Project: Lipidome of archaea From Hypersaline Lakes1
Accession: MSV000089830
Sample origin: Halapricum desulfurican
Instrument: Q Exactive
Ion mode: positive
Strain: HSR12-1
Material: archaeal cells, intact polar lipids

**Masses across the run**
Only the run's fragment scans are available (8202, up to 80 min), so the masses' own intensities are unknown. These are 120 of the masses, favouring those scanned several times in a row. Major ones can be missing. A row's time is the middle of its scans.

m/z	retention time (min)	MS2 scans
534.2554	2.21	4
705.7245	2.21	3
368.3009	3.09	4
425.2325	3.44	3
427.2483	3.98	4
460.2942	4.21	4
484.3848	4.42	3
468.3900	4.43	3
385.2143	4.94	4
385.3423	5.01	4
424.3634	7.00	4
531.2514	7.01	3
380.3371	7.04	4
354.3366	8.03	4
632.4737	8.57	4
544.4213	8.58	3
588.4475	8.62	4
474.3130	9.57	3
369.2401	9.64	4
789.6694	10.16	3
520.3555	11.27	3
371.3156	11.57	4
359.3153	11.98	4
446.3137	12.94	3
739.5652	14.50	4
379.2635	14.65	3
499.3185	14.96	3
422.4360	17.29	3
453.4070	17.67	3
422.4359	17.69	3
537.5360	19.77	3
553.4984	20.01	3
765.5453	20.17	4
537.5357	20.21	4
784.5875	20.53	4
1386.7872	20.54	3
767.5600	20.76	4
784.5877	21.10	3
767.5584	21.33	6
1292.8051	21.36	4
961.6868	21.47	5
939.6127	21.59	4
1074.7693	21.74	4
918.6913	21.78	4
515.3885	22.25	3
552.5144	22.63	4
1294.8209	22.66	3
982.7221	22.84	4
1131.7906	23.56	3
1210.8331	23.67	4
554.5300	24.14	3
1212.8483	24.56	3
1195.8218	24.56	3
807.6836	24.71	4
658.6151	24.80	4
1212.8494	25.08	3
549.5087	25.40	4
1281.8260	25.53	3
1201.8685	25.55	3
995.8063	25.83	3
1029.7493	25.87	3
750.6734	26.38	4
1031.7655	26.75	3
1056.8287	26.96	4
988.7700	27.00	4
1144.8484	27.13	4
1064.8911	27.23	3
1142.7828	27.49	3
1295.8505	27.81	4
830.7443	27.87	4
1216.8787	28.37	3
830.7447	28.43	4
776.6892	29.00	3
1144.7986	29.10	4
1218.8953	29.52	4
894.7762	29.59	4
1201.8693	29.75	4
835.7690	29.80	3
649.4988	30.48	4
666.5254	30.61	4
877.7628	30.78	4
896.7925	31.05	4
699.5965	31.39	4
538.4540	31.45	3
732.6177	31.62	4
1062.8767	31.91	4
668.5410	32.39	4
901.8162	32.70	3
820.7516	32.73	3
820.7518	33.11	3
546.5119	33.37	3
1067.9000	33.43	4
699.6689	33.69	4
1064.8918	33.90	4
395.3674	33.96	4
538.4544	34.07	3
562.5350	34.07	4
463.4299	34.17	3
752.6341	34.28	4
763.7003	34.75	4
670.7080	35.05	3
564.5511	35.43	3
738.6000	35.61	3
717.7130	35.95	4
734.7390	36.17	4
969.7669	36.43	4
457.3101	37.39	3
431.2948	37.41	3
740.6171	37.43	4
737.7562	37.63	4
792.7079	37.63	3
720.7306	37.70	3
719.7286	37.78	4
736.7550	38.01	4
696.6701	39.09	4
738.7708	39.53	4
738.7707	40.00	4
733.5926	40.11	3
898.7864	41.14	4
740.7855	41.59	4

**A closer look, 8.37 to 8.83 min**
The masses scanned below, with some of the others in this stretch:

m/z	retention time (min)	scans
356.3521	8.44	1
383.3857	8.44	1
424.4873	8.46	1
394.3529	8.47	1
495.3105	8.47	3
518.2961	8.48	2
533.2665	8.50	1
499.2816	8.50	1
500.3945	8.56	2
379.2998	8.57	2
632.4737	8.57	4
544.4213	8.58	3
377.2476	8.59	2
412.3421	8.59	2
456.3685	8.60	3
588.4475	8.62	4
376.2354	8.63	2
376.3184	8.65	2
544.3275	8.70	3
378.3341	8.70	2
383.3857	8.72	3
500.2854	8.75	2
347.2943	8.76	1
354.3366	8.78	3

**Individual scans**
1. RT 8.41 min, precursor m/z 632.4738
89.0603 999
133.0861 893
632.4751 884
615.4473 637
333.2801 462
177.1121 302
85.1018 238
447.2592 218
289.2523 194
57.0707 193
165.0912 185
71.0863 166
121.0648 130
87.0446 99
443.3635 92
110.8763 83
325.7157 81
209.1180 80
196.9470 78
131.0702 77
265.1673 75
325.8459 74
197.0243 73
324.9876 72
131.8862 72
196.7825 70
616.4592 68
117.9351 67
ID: C34H66NO9+; most likely C34H62O9 as [M+NH4]+. No structure assigned. (p = 0.92).
Peak assignments: 57.0707 C4H9+ | 71.0863 C5H11+ | 85.1018 C6H13+ | 87.0446 C4H7O2+ | 121.0648 C8H9O+ | 131.0702 C6H11O3+ | 165.0912 C10H13O2+ | 209.1180 C12H17O3+ | 333.2801 C22H37O2+ | 632.4751 C34H66NO9+ (precursor)

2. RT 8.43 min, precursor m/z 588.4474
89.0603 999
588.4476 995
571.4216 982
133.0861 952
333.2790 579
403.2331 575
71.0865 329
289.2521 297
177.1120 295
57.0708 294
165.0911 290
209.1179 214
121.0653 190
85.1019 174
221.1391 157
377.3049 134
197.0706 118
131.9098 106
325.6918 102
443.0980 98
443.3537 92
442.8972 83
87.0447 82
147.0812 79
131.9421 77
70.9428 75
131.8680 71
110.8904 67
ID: [M+NH4]+ of C32H58O8; a weak lead is CCCCCCCCCCCCc1ccc(OCCOCCOCCOCCOCCOCCOCCO)cc1 or something close to it. (p = 0.51).
Possible structures for C32H58O8 [M+NH4]+ (probability): CCCCCCCCCCCCc1ccc(OCCOCCOCCOCCOCCOCCOCCO)cc1, p=9% | CCCCCCCCCCC(C)c1ccc(OCCOCCOCCOCCOCCOCCOCCO)cc1 (in silico), p=3% | none of these, p=88%
Peak assignments: 57.0708 C4H9+ | 71.0865 C5H11+ | 85.1019 C6H13+ | 87.0447 C4H7O2+ | 121.0653 C8H9O+ | 147.0812 C10H11O+ | 165.0911 C10H13O2+ | 209.1179 C12H17O3+ | 443.3537 C29H47O3+ | 571.4216 C32H59O8+ (loss of NH3) | 588.4476 C32H62NO8+ (precursor)

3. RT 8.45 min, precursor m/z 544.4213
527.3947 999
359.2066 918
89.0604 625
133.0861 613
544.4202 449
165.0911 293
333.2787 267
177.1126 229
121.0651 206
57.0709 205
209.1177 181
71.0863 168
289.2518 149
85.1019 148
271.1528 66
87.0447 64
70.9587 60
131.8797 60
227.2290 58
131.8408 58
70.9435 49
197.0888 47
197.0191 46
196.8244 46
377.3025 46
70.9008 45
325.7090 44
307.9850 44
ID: C30H58NO7+; most likely C30H54O7 as [M+NH4]+. No structure assigned. (p = 0.95).
Peak assignments: 57.0709 C4H9+ | 71.0863 C5H11+ | 85.1019 C6H13+ | 87.0447 C4H7O2+ | 121.0651 C8H9O+ | 165.0911 C10H13O2+ | 209.1177 C12H17O3+ | 544.4202 C30H58NO7+ (precursor)

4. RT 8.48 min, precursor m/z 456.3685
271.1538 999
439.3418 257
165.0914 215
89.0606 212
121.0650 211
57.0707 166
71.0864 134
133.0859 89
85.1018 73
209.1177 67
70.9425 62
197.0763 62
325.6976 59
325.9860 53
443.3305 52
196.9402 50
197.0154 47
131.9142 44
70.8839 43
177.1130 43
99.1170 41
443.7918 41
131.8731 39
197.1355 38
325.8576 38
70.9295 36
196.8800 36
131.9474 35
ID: C26H50NO5+; most likely C26H46O5 as [M+NH4]+. No structure assigned.

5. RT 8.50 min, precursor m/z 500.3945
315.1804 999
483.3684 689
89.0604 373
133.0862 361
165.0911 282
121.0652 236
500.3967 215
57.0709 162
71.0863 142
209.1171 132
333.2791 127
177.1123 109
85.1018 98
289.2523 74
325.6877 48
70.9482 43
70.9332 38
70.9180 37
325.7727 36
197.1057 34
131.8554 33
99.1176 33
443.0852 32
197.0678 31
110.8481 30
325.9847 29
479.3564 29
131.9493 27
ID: The ion is C28H54NO6+.

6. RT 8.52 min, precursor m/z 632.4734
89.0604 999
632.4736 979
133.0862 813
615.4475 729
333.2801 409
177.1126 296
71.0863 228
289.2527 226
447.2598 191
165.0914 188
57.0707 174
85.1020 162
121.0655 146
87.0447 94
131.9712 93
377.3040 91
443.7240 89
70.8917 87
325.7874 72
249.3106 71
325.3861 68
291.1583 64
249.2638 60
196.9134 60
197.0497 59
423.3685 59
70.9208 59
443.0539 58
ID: C34H66NO9+; most likely C34H62O9 as [M+NH4]+. No structure assigned. (p = 0.93).
Peak assignments: 57.0707 C4H9+ | 71.0863 C5H11+ | 85.1020 C6H13+ | 87.0447 C4H7O2+ | 121.0655 C8H9O+ | 165.0914 C10H13O2+ | 333.2801 C22H37O2+ | 447.2598 C22H39O9+ | 632.4736 C34H66NO9+ (precursor)

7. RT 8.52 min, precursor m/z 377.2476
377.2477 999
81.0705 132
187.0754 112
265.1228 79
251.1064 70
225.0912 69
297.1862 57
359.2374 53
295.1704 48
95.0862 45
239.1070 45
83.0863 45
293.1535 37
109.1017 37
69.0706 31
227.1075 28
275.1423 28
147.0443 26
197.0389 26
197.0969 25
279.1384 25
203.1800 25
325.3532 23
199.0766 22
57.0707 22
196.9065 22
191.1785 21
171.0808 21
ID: Tentative composition C26H33O2+. (p = 0.52).
Possible structures for C26H32O2 [M+H]+ (probability): CC(C)=CCCC(C)=CCCC(C)=CCC1=C(C)C(=O)c2ccccc2C1=O, p=38% | CC(C)=CCCC(C)=CCCC1(C)C=Cc2c(C)c(O)c3ccccc3c2O1, p=8% | none of these, p=54%
Peak assignments: 57.0707 C4H9+ | 69.0706 C5H9+ | 81.0705 C6H9+ | 83.0863 C6H11+ | 95.0862 C7H11+ | 109.1017 C8H13+ | 147.0443 C9H7O2+ | 171.0808 C12H11O+ | 187.0754 C12H11O2+ | 197.0969 C14H13O+ | 199.0766 C13H11O2+ | 203.1800 C15H23+ | 225.0912 C15H13O2+ | 227.1075 C15H15O2+ | 239.1070 C16H15O2+ | 265.1228 C18H17O2+ | 279.1384 C19H19O2+ (loss of C7H14) | 295.1704 C20H23O2+ (loss of C6H10) | 297.1862 C20H25O2+ (loss of C6H8) | 377.2477 C26H33O2+ (precursor)

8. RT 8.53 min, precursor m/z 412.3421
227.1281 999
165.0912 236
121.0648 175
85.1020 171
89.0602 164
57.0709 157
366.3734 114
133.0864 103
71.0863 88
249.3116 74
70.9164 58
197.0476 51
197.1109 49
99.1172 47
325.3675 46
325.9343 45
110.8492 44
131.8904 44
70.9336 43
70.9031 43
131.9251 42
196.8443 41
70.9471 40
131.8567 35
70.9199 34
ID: C24H46NO4+; most likely C24H42O4 as [M+NH4]+. No structure assigned. (p = 0.91).
Possible structures for C24H42O4 [M+NH4]+ (probability): 2-[2-(2-dodecoxyethoxy)ethoxy]ethoxybenzene, CCCCCCCCCCCCOCCOCCOCCOc1ccccc1, p=12% | 2-[2-[2-(4-dodecylphenoxy)ethoxy]ethoxy]ethanol, CCCCCCCCCCCCc1ccc(OCCOCCOCCO)cc1, p=3% | none of these, p=85%
Peak assignments: 57.0709 C4H9+ | 71.0863 C5H11+ | 85.1020 C6H13+ | 99.1172 C7H15+ | 121.0648 C8H9O+ | 165.0912 C10H13O2+ | 227.1281 C12H19O4+

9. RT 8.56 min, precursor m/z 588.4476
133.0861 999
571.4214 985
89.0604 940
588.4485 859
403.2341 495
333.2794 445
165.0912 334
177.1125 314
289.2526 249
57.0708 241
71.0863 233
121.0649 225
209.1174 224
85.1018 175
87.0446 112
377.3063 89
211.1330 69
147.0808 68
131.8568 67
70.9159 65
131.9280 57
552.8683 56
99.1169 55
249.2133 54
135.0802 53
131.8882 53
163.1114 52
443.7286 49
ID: [M+NH4]+ of C32H58O8; a weak lead is CCCCCCCCCCCCc1ccc(OCCOCCOCCOCCOCCOCCOCCO)cc1 or something close to it. (p = 0.52).
Possible structures for C32H58O8 [M+NH4]+ (probability): CCCCCCCCCCCCc1ccc(OCCOCCOCCOCCOCCOCCOCCO)cc1, p=9% | CCCCCCCCCCC(C)c1ccc(OCCOCCOCCOCCOCCOCCOCCO)cc1 (in silico), p=3% | none of these, p=88%
Peak assignments: 57.0708 C4H9+ | 71.0863 C5H11+ | 85.1018 C6H13+ | 87.0446 C4H7O2+ | 99.1169 C7H15+ | 121.0649 C8H9O+ | 135.0802 C9H11O+ | 147.0808 C10H11O+ | 165.0912 C10H13O2+ | 209.1174 C12H17O3+ | 211.1330 C12H19O3+ | 403.2341 C20H35O8+ | 571.4214 C32H59O8+ (loss of NH3) | 588.4485 C32H62NO8+ (precursor)

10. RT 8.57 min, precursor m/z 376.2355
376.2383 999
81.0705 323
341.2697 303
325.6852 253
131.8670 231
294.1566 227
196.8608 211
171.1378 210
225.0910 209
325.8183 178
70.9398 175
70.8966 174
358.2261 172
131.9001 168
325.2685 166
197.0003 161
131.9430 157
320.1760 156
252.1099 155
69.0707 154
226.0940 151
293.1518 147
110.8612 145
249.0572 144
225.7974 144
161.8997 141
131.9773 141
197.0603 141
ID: Tentative composition C26H31O2+. What was isolated is the M+1 isotope of that ion.

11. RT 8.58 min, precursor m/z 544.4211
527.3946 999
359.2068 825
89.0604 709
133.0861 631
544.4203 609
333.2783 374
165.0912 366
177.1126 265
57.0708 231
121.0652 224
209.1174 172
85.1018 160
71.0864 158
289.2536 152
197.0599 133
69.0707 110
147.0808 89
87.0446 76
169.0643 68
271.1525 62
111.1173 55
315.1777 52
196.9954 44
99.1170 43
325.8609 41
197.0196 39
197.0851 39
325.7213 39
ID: C30H58NO7+; most likely C30H54O7 as [M+NH4]+. No structure assigned. (p = 0.96).
Peak assignments: 57.0708 C4H9+ | 69.0707 C5H9+ | 71.0864 C5H11+ | 85.1018 C6H13+ | 87.0446 C4H7O2+ | 99.1170 C7H15+ | 111.1173 C8H15+ | 121.0652 C8H9O+ | 147.0808 C10H11O+ | 165.0912 C10H13O2+ | 197.0599 C13H9O2+ | 209.1174 C12H17O3+ | 289.2536 C20H33O+ | 544.4203 C30H58NO7+ (precursor)

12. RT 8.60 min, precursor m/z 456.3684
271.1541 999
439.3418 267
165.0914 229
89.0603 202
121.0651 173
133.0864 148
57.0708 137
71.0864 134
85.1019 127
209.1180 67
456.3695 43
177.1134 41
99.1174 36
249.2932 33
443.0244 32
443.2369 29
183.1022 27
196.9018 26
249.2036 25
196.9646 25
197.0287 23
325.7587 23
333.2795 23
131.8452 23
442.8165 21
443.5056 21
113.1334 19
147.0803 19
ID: C26H50NO5+; most likely C26H46O5 as [M+NH4]+. No structure assigned.

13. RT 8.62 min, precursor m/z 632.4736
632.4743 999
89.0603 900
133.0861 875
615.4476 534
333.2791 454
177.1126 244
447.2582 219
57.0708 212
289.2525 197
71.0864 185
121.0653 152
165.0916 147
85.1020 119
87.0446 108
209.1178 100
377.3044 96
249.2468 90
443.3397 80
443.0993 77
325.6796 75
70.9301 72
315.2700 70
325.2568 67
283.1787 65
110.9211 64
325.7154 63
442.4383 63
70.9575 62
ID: C34H66NO9+; most likely C34H62O9 as [M+NH4]+. No structure assigned. (p = 0.93).
Peak assignments: 57.0708 C4H9+ | 71.0864 C5H11+ | 85.1020 C6H13+ | 87.0446 C4H7O2+ | 121.0653 C8H9O+ | 165.0916 C10H13O2+ | 209.1178 C12H17O3+ | 315.2700 C22H35O+ | 443.3397 C25H47O6+ | 632.4743 C34H66NO9+ (precursor)

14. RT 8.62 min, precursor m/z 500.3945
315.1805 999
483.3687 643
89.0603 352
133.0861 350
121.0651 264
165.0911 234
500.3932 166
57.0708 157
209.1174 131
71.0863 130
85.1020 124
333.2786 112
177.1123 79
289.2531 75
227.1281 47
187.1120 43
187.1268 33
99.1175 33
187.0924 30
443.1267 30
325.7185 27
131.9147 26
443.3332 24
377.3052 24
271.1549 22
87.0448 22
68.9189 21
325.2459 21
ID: The ion is C28H54NO6+.

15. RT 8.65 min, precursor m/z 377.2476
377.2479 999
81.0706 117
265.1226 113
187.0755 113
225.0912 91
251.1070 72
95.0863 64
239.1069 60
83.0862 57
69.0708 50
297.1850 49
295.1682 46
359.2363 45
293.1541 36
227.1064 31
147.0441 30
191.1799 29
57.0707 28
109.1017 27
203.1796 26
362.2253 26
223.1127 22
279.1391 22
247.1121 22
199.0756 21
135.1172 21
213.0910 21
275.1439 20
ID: Tentative composition C26H33O2+. (p = 0.52).
Possible structures for C26H32O2 [M+H]+ (probability): CC(C)=CCCC(C)=CCCC(C)=CCC1=C(C)C(=O)c2ccccc2C1=O, p=38% | CC(C)=CCCC(C)=CCCC1(C)C=Cc2c(C)c(O)c3ccccc3c2O1, p=8% | none of these, p=54%
Peak assignments: 57.0707 C4H9+ | 69.0708 C5H9+ | 81.0706 C6H9+ | 83.0862 C6H11+ | 95.0863 C7H11+ | 109.1017 C8H13+ | 135.1172 C10H15+ | 147.0441 C9H7O2+ | 187.0755 C12H11O2+ | 191.1799 C14H23+ | 199.0756 C13H11O2+ | 203.1796 C15H23+ | 213.0910 C14H13O2+ | 223.1127 C16H15O+ | 225.0912 C15H13O2+ | 239.1069 C16H15O2+ | 247.1121 C18H15O+ | 251.1070 C17H15O2+ | 265.1226 C18H17O2+ | 275.1439 C20H19O+ | 279.1391 C19H19O2+ (loss of C7H14) | 293.1541 C20H21O2+ (loss of C6H12) | 362.2253 C25H30O2+• | 377.2479 C26H33O2+ (precursor)

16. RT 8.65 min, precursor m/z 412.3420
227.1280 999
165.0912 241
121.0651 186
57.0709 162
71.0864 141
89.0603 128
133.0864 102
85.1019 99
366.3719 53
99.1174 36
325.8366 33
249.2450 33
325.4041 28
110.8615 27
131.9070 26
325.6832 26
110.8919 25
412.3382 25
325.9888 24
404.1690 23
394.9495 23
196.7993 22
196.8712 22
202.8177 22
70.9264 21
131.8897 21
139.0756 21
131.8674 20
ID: C24H46NO4+; most likely C24H42O4 as [M+NH4]+. No structure assigned. (p = 0.92).
Possible structures for C24H42O4 [M+NH4]+ (probability): 2-[2-(2-dodecoxyethoxy)ethoxy]ethoxybenzene, CCCCCCCCCCCCOCCOCCOCCOc1ccccc1, p=26% | none of these, p=74%
Peak assignments: 57.0709 C4H9+ | 71.0864 C5H11+ | 85.1019 C6H13+ | 121.0651 C8H9O+ | 165.0912 C10H13O2+ | 227.1280 C12H19O4+

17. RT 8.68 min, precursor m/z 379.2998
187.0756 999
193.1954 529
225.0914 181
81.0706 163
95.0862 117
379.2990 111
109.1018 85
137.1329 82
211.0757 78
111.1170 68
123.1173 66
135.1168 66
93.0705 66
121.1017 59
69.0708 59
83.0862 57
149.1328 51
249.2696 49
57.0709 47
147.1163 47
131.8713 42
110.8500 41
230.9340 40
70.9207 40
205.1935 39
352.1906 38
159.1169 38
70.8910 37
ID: Low-mass fragments fit 149.1328 C11H17+, 137.1329 C10H17+, 123.1173 C9H15+, 121.1017 C9H13+, 111.1170 C8H15+, 109.1018 C8H13+, 95.0862 C7H11+, 93.0705 C7H9+, 83.0862 C6H11+, 81.0706 C6H9+.

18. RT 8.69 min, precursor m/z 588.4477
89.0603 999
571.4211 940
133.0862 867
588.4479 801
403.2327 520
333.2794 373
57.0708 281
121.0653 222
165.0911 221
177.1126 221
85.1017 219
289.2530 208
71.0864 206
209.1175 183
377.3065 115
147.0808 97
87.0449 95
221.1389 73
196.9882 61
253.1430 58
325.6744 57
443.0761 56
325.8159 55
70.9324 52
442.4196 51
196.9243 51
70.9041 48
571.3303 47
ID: [M+NH4]+ of C32H58O8; a weak lead is CCCCCCCCCCCCc1ccc(OCCOCCOCCOCCOCCOCCOCCO)cc1 or something close to it. (p = 0.52).
Possible structures for C32H58O8 [M+NH4]+ (probability): CCCCCCCCCCCCc1ccc(OCCOCCOCCOCCOCCOCCOCCO)cc1, p=9% | CCCCCCCCCCC(C)c1ccc(OCCOCCOCCOCCOCCOCCOCCO)cc1 (in silico), p=3% | none of these, p=88%
Peak assignments: 57.0708 C4H9+ | 71.0864 C5H11+ | 85.1017 C6H13+ | 87.0449 C4H7O2+ | 121.0653 C8H9O+ | 147.0808 C10H11O+ | 165.0911 C10H13O2+ | 209.1175 C12H17O3+ | 289.2530 C20H33O+ | 588.4479 C32H62NO8+ (precursor)

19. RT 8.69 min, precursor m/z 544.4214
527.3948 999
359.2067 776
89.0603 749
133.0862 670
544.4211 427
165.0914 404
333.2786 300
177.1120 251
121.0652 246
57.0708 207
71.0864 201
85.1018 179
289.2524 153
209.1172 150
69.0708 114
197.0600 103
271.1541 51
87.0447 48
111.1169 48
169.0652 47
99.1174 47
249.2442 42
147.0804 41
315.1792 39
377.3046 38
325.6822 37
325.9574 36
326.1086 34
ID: C30H58NO7+; most likely C30H54O7 as [M+NH4]+. No structure assigned. (p = 0.96). Class: Benzene and substituted derivatives.
Peak assignments: 57.0708 C4H9+ | 69.0708 C5H9+ | 71.0864 C5H11+ | 85.1018 C6H13+ | 87.0447 C4H7O2+ | 99.1174 C7H15+ | 111.1169 C8H15+ | 121.0652 C8H9O+ | 147.0804 C10H11O+ | 165.0914 C10H13O2+ | 169.0652 C12H9O+ | 197.0600 C13H9O2+ | 209.1172 C12H17O3+ | 544.4211 C30H58NO7+ (precursor)

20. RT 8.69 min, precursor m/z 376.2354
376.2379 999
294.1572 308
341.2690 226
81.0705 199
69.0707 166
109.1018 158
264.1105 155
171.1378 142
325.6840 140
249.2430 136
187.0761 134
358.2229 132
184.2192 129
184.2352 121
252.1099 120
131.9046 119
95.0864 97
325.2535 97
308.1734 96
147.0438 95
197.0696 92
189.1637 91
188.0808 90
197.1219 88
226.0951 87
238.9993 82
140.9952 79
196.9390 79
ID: Tentative composition C26H31O2+. What was isolated is the M+1 isotope of that ion.

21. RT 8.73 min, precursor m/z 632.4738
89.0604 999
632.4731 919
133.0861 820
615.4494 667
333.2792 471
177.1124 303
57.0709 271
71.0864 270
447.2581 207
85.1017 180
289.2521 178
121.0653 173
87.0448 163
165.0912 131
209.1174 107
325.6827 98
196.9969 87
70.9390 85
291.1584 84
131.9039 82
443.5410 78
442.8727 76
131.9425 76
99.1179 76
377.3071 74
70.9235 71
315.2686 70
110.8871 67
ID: C34H66NO9+; most likely C34H62O9 as [M+NH4]+. No structure assigned. (p = 0.93).
Peak assignments: 57.0709 C4H9+ | 71.0864 C5H11+ | 85.1017 C6H13+ | 87.0448 C4H7O2+ | 99.1179 C7H15+ | 121.0653 C8H9O+ | 165.0912 C10H13O2+ | 209.1174 C12H17O3+ | 615.4494 C34H63O9+ (loss of NH3) | 632.4731 C34H66NO9+ (precursor)

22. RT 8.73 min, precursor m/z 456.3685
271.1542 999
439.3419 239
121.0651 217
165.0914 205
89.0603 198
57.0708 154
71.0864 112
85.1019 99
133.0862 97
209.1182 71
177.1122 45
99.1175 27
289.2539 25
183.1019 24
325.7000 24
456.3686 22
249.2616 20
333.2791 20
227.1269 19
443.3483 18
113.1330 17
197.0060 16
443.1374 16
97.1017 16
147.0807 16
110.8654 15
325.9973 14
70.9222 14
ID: C26H50NO5+; most likely C26H46O5 as [M+NH4]+. No structure assigned.

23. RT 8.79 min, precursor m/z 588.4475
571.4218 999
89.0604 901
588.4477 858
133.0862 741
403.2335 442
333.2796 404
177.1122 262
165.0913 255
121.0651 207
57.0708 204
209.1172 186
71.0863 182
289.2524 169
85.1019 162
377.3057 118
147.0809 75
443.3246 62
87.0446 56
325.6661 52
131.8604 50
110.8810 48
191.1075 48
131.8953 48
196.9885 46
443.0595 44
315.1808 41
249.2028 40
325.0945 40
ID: [M+NH4]+ of C32H58O8; a weak lead is CCCCCCCCCCCCc1ccc(OCCOCCOCCOCCOCCOCCOCCO)cc1 or something close to it. (p = 0.52).
Possible structures for C32H58O8 [M+NH4]+ (probability): CCCCCCCCCCCCc1ccc(OCCOCCOCCOCCOCCOCCOCCO)cc1, p=9% | CCCCCCCCCCC(C)c1ccc(OCCOCCOCCOCCOCCOCCOCCO)cc1 (in silico), p=3% | none of these, p=88%
Peak assignments: 57.0708 C4H9+ | 71.0863 C5H11+ | 85.1019 C6H13+ | 87.0446 C4H7O2+ | 121.0651 C8H9O+ | 147.0809 C10H11O+ | 165.0913 C10H13O2+ | 191.1075 C12H15O2+ | 315.1808 C16H27O6+ | 403.2335 C20H35O8+ | 571.4218 C32H59O8+ (loss of NH3) | 588.4477 C32H62NO8+ (precursor)

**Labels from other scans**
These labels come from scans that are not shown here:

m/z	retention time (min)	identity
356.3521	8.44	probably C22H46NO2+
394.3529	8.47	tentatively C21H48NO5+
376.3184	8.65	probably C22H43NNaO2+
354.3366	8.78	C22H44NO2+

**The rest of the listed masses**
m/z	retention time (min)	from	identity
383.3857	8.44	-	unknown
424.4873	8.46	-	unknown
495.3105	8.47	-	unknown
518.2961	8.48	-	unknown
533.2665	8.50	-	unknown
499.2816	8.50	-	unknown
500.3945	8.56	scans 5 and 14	probably C28H54NO6+, in a PEG-type series, so probably a contaminant
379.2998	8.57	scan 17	unknown
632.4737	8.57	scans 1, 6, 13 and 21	probably C34H62O9 [M+NH4]+, in a PEG-type series, so probably a contaminant
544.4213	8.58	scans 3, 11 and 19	probably C30H54O7 [M+NH4]+, in a PEG-type series, so probably a contaminant
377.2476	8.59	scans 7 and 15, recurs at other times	tentatively C26H33O2+ (perhaps background, or a peak's tail)
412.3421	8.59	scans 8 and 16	probably C24H42O4 [M+NH4]+, in a PEG-type series, so probably a contaminant
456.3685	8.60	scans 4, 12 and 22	probably C26H46O5 [M+NH4]+, in a PEG-type series, so probably a contaminant
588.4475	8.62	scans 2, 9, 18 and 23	tentatively CCCCCCCCCCCCc1ccc(OCCOCCOCCOCCOCCOCCOCCO)cc1 or an isomer, C32H58O8 [M+NH4]+, usually a lab contaminant
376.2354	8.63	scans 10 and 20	perhaps an isotope peak of C26H31O2+
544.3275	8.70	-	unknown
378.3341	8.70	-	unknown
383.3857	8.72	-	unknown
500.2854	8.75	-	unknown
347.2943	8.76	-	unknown